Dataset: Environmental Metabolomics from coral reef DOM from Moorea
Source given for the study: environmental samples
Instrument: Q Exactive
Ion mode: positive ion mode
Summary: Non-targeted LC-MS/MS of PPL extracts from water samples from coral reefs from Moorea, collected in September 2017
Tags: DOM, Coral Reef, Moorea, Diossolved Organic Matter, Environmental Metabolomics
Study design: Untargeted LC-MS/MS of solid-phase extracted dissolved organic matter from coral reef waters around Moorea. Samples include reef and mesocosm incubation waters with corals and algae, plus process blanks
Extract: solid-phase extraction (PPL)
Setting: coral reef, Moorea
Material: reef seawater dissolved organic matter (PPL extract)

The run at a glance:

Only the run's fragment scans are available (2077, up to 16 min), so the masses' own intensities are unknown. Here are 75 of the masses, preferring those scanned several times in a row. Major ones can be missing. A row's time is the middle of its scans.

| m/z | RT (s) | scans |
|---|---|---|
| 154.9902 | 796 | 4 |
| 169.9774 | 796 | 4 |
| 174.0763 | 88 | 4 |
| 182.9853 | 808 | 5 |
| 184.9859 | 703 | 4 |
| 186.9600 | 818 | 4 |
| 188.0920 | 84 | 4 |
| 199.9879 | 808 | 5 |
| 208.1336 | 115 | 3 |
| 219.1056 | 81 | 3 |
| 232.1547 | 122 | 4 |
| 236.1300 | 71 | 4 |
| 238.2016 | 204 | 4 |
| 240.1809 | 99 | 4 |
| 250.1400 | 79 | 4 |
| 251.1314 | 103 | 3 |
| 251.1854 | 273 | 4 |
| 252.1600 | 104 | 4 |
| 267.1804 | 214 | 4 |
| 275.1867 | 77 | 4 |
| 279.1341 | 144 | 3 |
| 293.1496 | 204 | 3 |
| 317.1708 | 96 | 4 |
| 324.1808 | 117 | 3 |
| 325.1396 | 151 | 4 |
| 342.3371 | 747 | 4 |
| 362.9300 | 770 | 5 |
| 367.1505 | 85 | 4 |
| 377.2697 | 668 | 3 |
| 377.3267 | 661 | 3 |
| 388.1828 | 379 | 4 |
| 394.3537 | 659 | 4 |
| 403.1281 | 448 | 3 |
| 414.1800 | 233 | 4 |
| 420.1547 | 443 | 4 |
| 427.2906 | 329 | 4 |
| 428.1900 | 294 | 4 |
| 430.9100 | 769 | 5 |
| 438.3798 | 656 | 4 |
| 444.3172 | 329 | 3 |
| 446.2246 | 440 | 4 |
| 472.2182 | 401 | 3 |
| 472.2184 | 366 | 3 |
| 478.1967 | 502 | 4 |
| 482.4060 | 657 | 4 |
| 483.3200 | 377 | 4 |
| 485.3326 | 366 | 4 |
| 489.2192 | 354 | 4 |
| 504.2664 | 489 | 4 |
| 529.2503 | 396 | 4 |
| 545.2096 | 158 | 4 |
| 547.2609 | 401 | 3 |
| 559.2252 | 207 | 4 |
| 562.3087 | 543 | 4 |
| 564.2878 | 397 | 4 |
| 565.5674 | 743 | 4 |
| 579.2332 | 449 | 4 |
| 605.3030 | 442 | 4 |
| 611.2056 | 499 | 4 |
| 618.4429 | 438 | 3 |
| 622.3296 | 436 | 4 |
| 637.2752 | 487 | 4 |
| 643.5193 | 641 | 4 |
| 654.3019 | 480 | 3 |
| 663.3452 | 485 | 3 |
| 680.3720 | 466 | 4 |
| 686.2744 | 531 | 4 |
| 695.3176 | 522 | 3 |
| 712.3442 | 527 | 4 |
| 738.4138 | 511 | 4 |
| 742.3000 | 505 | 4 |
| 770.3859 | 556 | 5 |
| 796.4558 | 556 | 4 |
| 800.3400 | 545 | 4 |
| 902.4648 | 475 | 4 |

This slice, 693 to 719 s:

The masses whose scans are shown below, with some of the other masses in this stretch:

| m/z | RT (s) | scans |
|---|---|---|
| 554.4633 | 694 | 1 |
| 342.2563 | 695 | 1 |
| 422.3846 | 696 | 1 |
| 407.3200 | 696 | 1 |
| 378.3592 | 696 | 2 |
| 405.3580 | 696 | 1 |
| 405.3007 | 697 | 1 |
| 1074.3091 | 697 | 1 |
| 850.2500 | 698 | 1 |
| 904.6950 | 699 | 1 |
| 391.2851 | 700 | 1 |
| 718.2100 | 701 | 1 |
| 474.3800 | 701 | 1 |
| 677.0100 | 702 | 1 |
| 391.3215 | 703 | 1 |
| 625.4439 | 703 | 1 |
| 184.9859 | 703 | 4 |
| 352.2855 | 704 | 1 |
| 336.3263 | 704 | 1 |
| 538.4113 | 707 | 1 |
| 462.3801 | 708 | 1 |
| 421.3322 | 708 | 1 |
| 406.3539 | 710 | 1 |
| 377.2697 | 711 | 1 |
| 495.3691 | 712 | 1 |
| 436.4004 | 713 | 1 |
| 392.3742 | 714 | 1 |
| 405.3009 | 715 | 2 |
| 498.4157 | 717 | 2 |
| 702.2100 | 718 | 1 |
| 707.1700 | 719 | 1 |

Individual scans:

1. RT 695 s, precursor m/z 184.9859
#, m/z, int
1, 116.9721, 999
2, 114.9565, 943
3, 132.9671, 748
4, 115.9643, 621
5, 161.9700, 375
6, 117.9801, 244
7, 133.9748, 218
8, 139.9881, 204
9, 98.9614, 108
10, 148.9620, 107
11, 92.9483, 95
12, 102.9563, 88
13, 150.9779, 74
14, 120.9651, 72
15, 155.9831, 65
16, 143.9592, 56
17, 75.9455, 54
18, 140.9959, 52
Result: Likely inorganic or metal-containing ion. Confidence 0.80.

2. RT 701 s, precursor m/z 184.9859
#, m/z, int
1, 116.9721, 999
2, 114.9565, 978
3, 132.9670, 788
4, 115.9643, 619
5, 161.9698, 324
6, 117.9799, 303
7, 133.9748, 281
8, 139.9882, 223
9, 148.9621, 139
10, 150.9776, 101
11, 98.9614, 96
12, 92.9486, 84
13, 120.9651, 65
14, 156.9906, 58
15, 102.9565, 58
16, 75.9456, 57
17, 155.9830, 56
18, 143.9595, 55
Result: Likely inorganic or metal-containing ion. Confidence 0.80.

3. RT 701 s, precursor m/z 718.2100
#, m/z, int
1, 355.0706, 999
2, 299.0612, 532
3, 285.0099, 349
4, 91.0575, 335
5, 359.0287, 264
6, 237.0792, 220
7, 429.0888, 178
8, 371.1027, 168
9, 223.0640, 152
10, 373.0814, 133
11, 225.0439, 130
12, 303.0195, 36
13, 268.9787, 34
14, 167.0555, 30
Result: Likely siloxane background ion. Confidence 0.95.

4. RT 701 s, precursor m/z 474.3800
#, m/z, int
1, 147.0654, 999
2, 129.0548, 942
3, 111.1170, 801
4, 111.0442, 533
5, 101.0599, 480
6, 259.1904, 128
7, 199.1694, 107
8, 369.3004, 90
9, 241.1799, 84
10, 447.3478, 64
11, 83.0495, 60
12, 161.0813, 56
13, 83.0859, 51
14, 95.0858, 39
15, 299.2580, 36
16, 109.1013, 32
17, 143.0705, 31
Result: Likely formula C26H48O6 ([M+NH4]+, ion C26H52NO6+). Confidence 0.83.
Fragment ions:
83.0495 C5H7O+
83.0859 C6H11+
101.0599 C5H9O2+
111.0442 C6H7O2+
111.1170 C8H15+
129.0548 C6H9O3+
147.0654 C6H11O4+
161.0813 C7H13O4+
199.1694 C12H23O2+
241.1799 C14H25O3+
259.1904 C14H27O4+
369.3004 C22H41O4+

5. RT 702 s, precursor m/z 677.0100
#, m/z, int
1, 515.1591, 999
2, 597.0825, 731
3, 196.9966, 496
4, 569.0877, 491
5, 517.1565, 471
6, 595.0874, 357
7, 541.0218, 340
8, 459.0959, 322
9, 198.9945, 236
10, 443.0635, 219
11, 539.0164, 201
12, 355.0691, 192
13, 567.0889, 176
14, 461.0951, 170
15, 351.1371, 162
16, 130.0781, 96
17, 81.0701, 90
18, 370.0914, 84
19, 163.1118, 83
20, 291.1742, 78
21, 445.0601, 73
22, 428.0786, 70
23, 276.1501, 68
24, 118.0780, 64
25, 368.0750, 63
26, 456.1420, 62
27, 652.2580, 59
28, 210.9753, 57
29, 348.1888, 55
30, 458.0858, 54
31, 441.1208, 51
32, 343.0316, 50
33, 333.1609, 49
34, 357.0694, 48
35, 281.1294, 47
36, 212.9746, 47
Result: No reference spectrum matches. No formula scored well. Fragments with one fitting formula: 163.1118 C11H15O+, 81.0701 C6H9+.

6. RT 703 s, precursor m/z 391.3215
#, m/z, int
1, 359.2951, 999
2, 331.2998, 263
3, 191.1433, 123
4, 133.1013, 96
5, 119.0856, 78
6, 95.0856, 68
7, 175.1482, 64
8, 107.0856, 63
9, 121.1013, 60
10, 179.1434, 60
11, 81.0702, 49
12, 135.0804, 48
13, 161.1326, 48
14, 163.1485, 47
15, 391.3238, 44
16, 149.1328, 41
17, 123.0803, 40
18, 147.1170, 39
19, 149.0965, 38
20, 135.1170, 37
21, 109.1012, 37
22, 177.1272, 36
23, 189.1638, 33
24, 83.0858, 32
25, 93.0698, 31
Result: Ion formula C25H43O3+; adduct and structure open. Confidence 0.96.
Fragment ions:
81.0702 C6H9+
95.0856 C7H11+
107.0856 C8H11+
119.0856 C9H11+
121.1013 C9H13+
123.0803 C8H11O+
133.1013 C10H13+
135.0804 C9H11O+
149.1328 C11H17+
161.1326 C12H17+
163.1485 C12H19+
175.1482 C13H19+
179.1434 C12H19O+
191.1433 C13H19O+
331.2998 C23H39O+
359.2951 C24H39O2+
391.3238 C25H43O3+ (precursor)

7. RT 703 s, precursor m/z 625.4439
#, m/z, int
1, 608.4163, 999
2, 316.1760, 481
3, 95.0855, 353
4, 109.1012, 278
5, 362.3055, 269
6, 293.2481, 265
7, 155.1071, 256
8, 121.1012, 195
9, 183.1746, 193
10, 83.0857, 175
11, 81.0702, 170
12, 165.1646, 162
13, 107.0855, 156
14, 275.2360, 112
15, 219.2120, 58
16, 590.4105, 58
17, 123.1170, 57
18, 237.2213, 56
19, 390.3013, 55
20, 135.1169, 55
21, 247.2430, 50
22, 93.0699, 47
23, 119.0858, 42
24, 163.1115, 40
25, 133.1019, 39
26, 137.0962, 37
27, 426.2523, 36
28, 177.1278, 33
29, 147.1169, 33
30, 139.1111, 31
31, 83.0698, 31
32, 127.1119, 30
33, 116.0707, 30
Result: Likely formula C34H57NO8 ([M+NH4]+, ion C34H61N2O8+). Confidence 0.78.
Fragment ions:
81.0702 C6H9+
83.0857 C6H11+
93.0699 C7H9+
95.0855 C7H11+
107.0855 C8H11+
109.1012 C8H13+
119.0858 C9H11+
121.1012 C9H13+
123.1170 C9H15+
135.1169 C10H15+
155.1071 C9H15O2+
163.1115 C11H15O+
165.1646 C12H21+
183.1746 C12H23O+
237.2213 C16H29O+
247.2430 C18H31+
293.2481 C19H33O2+
316.1760 C15H26NO6+
362.3055 C23H40NO2+
390.3013 C24H40NO3+
608.4163 C34H58NO8+

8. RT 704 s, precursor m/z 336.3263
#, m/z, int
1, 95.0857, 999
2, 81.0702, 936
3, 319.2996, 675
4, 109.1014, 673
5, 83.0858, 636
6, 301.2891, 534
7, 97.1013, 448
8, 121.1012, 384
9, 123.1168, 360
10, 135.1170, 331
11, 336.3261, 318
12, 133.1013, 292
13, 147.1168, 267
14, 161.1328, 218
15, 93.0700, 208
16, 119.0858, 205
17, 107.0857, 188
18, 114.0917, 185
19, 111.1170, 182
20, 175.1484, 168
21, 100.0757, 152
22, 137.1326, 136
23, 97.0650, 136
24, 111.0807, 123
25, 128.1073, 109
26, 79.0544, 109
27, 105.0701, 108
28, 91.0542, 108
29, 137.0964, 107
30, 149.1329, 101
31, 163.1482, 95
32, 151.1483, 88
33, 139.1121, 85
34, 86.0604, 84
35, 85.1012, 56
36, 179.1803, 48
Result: Likely formula C22H41NO ([M+H]+, ion C22H42NO+). Confidence 0.95.
Fragment ions:
79.0544 C6H7+
81.0702 C6H9+
83.0858 C6H11+
85.1012 C6H13+
86.0604 C4H8NO+
91.0542 C7H7+
93.0700 C7H9+
95.0857 C7H11+
97.0650 C6H9O+
97.1013 C7H13+
100.0757 C5H10NO+
105.0701 C8H9+
107.0857 C8H11+
109.1014 C8H13+
111.0807 C7H11O+
111.1170 C8H15+
114.0917 C6H12NO+
119.0858 C9H11+
121.1012 C9H13+
123.1168 C9H15+
128.1073 C7H14NO+
133.1013 C10H13+
135.1170 C10H15+
137.0964 C9H13O+
137.1326 C10H17+
139.1121 C9H15O+
147.1168 C11H15+
149.1329 C11H17+
151.1483 C11H19+
161.1328 C12H17+
163.1482 C12H19+
175.1484 C13H19+
179.1803 C13H23+
301.2891 C22H37+
319.2996 C22H39O+
336.3261 C22H42NO+ (precursor)

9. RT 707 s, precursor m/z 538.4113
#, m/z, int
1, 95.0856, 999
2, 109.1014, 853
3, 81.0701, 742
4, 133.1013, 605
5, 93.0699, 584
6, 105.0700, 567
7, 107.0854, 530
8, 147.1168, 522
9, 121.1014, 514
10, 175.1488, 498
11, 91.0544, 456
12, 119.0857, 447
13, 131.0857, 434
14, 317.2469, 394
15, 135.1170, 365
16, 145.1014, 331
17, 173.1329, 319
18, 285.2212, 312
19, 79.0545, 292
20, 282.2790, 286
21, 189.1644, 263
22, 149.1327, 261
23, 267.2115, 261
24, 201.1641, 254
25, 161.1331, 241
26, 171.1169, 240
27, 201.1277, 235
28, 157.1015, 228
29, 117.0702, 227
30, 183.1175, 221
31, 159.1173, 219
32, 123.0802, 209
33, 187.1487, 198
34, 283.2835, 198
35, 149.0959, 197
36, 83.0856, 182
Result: Ion formula C31H56NO6+; adduct and structure open. Confidence 0.98.
Fragment ions:
79.0545 C6H7+
81.0701 C6H9+
83.0856 C6H11+
91.0544 C7H7+
93.0699 C7H9+
95.0856 C7H11+
105.0700 C8H9+
107.0854 C8H11+
109.1014 C8H13+
117.0702 C9H9+
119.0857 C9H11+
121.1014 C9H13+
123.0802 C8H11O+
131.0857 C10H11+
133.1013 C10H13+
135.1170 C10H15+
145.1014 C11H13+
147.1168 C11H15+
149.0959 C10H13O+
149.1327 C11H17+
157.1015 C12H13+
159.1173 C12H15+
161.1331 C12H17+
171.1169 C13H15+
173.1329 C13H17+
175.1488 C13H19+
183.1175 C14H15+
187.1487 C14H19+
189.1644 C14H21+
201.1277 C14H17O+
201.1641 C15H21+
267.2115 C20H27+
282.2790 C18H36NO+
285.2212 C20H29O+
317.2469 C21H33O2+

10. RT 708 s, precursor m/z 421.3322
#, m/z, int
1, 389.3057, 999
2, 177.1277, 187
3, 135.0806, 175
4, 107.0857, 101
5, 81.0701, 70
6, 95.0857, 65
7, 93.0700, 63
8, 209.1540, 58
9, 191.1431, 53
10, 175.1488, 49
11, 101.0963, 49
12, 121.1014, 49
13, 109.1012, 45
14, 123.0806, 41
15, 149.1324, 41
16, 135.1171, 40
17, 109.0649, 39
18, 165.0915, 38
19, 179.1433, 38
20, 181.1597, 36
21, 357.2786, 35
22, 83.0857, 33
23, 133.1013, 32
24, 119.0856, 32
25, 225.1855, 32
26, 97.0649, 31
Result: Ion formula C26H45O4+; adduct and structure open. Confidence 0.94.
Fragment ions:
81.0701 C6H9+
93.0700 C7H9+
95.0857 C7H11+
101.0963 C6H13O+
107.0857 C8H11+
109.1012 C8H13+
121.1014 C9H13+
123.0806 C8H11O+
135.0806 C9H11O+
149.1324 C11H17+
175.1488 C13H19+
177.1277 C12H17O+
191.1431 C13H19O+
209.1540 C13H21O2+
389.3057 C25H41O3+

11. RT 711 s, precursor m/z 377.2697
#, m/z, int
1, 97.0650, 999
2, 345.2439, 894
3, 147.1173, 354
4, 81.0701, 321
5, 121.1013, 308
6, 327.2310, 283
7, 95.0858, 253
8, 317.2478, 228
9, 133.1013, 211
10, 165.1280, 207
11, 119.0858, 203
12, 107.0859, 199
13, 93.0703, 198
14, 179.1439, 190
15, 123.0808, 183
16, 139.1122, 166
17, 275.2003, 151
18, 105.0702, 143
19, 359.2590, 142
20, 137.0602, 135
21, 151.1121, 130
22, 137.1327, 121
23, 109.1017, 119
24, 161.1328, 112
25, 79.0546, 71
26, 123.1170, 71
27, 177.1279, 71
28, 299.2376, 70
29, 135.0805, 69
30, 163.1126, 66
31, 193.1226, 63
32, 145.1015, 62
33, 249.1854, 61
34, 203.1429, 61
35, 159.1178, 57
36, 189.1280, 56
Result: Ion formula probably C23H37O4+. Confidence 0.84.
Fragment ions:
79.0546 C6H7+
81.0701 C6H9+
93.0703 C7H9+
95.0858 C7H11+
97.0650 C6H9O+
105.0702 C8H9+
107.0859 C8H11+
109.1017 C8H13+
119.0858 C9H11+
121.1013 C9H13+
123.0808 C8H11O+
123.1170 C9H15+
133.1013 C10H13+
135.0805 C9H11O+
137.0602 C8H9O2+
137.1327 C10H17+
139.1122 C9H15O+
145.1015 C11H13+
147.1173 C11H15+
151.1121 C10H15O+
159.1178 C12H15+
161.1328 C12H17+
163.1126 C11H15O+
165.1280 C11H17O+
177.1279 C12H17O+
179.1439 C12H19O+
189.1280 C13H17O+
193.1226 C12H17O2+
203.1429 C14H19O+
249.1854 C16H25O2+
275.2003 C18H27O2+
299.2376 C21H31O+
317.2478 C21H33O2+
345.2439 C22H33O3+
359.2590 C23H35O3+

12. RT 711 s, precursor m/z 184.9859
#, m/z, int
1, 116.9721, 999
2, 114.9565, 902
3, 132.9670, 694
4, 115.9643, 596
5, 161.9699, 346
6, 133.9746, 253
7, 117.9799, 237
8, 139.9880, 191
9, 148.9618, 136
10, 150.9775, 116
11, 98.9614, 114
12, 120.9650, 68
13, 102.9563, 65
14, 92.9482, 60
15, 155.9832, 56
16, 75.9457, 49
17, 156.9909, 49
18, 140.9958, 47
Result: Likely inorganic or metal-containing ion. Confidence 0.80.

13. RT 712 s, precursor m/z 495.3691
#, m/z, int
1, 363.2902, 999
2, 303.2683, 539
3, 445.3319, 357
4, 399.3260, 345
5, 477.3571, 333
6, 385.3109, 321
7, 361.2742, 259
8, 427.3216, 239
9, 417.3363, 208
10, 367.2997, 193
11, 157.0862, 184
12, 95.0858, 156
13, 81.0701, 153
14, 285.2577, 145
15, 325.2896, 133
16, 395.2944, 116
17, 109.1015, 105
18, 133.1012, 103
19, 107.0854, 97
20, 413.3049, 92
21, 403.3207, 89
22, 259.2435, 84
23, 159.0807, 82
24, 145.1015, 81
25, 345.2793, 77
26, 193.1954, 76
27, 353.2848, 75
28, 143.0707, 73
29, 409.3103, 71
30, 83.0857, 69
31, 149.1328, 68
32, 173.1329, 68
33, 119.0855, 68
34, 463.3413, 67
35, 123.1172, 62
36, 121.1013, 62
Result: Ion formula C29H51O6+; adduct and structure open. Confidence 0.98.
Fragment ions:
81.0701 C6H9+
83.0857 C6H11+
95.0858 C7H11+
107.0854 C8H11+
109.1015 C8H13+
119.0855 C9H11+
121.1013 C9H13+
123.1172 C9H15+
133.1012 C10H13+
143.0707 C7H11O3+
145.1015 C11H13+
149.1328 C11H17+
157.0862 C8H13O3+
159.0807 C11H11O+
173.1329 C13H17+
193.1954 C14H25+
285.2577 C21H33+
303.2683 C21H35O+
345.2793 C23H37O2+
361.2742 C23H37O3+
363.2902 C23H39O3+
367.2997 C26H39O+
385.3109 C26H41O2+
395.2944 C27H39O2+
399.3260 C27H43O2+
403.3207 C26H43O3+
409.3103 C28H41O2+
413.3049 C27H41O3+
417.3363 C27H45O3+
427.3216 C28H43O3+
445.3319 C28H45O4+
463.3413 C28H47O5+
477.3571 C29H49O5+

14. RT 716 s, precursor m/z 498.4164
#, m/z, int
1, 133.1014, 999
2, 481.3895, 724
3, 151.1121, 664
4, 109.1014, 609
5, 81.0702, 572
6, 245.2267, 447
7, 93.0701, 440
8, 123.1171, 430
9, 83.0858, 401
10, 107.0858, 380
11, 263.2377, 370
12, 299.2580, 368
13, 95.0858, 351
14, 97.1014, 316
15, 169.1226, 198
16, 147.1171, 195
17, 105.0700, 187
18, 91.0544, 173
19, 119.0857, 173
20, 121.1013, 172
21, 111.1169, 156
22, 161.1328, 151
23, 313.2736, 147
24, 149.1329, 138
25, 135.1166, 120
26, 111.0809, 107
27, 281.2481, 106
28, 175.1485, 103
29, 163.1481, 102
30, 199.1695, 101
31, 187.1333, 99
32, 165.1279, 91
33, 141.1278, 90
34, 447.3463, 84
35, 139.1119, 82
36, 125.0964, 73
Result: Likely formula C29H52O5 ([M+NH4]+, ion C29H56NO5+). Confidence 0.99.
Fragment ions:
81.0702 C6H9+
83.0858 C6H11+
91.0544 C7H7+
93.0701 C7H9+
95.0858 C7H11+
97.1014 C7H13+
105.0700 C8H9+
107.0858 C8H11+
109.1014 C8H13+
111.0809 C7H11O+
111.1169 C8H15+
119.0857 C9H11+
121.1013 C9H13+
123.1171 C9H15+
125.0964 C8H13O+
133.1014 C10H13+
135.1166 C10H15+
139.1119 C9H15O+
141.1278 C9H17O+
147.1171 C11H15+
149.1329 C11H17+
151.1121 C10H15O+
161.1328 C12H17+
163.1481 C12H19+
165.1279 C11H17O+
169.1226 C10H17O2+
175.1485 C13H19+
187.1333 C10H19O3+
199.1695 C12H23O2+
245.2267 C18H29+
263.2377 C18H31O+
281.2481 C18H33O2+
299.2580 C18H35O3+
313.2736 C19H37O3+
481.3895 C29H53O5+

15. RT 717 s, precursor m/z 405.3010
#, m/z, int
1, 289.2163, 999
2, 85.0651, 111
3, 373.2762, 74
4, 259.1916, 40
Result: Likely formula C25H40O4 ([M+H]+, ion C25H41O4+). Confidence 0.88.
Fragment ions:
85.0651 C5H9O+
289.2163 C19H29O2+

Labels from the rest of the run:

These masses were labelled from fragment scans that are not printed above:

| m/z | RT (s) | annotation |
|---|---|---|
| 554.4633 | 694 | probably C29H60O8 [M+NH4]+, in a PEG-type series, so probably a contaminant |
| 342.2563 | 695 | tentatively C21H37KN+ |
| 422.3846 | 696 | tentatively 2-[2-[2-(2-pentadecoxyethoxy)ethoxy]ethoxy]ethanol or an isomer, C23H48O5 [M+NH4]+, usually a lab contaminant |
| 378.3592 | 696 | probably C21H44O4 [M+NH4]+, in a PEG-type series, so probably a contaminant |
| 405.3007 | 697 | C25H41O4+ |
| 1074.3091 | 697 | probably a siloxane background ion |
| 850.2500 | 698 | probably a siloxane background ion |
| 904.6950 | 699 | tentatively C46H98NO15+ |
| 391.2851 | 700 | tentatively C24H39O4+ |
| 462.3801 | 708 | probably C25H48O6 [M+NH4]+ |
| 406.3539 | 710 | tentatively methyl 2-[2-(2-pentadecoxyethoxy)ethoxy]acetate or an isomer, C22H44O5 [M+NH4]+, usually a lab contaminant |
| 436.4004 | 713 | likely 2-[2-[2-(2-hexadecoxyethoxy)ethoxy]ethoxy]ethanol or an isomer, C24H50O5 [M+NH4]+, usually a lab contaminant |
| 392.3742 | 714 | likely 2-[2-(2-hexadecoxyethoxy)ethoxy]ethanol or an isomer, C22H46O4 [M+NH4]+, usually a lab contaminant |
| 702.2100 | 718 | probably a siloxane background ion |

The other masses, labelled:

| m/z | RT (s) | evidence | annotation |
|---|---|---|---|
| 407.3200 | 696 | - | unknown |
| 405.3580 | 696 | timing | probably [M+H]+ of the molecule that gives 422.3846 (C23H48O5), usually a lab contaminant |
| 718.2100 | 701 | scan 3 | probably a siloxane background ion |
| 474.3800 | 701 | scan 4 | probably C26H48O6 [M+NH4]+ |
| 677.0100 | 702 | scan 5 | unknown |
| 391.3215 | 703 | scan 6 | C25H43O3+ |
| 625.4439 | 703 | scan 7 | probably C34H57NO8 [M+NH4]+ |
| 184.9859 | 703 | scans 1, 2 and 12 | probably an inorganic or metal-containing ion |
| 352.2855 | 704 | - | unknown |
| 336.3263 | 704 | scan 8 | probably C22H41NO [M+H]+ |
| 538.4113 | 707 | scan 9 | C31H56NO6+ |
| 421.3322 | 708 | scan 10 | C26H45O4+ |
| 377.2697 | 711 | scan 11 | tentatively C23H37O4+ |
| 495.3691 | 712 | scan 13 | C29H51O6+ |
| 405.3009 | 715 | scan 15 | probably C25H40O4 [M+H]+ |
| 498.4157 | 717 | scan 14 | probably C29H52O5 [M+NH4]+ |
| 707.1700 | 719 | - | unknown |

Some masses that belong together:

- At 696 s, 2 masses probably come from one molecule, tentatively 2-[2-[2-(2-pentadecoxyethoxy)ethoxy]ethoxy]ethanol or an isomer (C23H48O5), usually a lab contaminant: 422.3846 [M+NH4]+ and 405.3580 [M+H]+.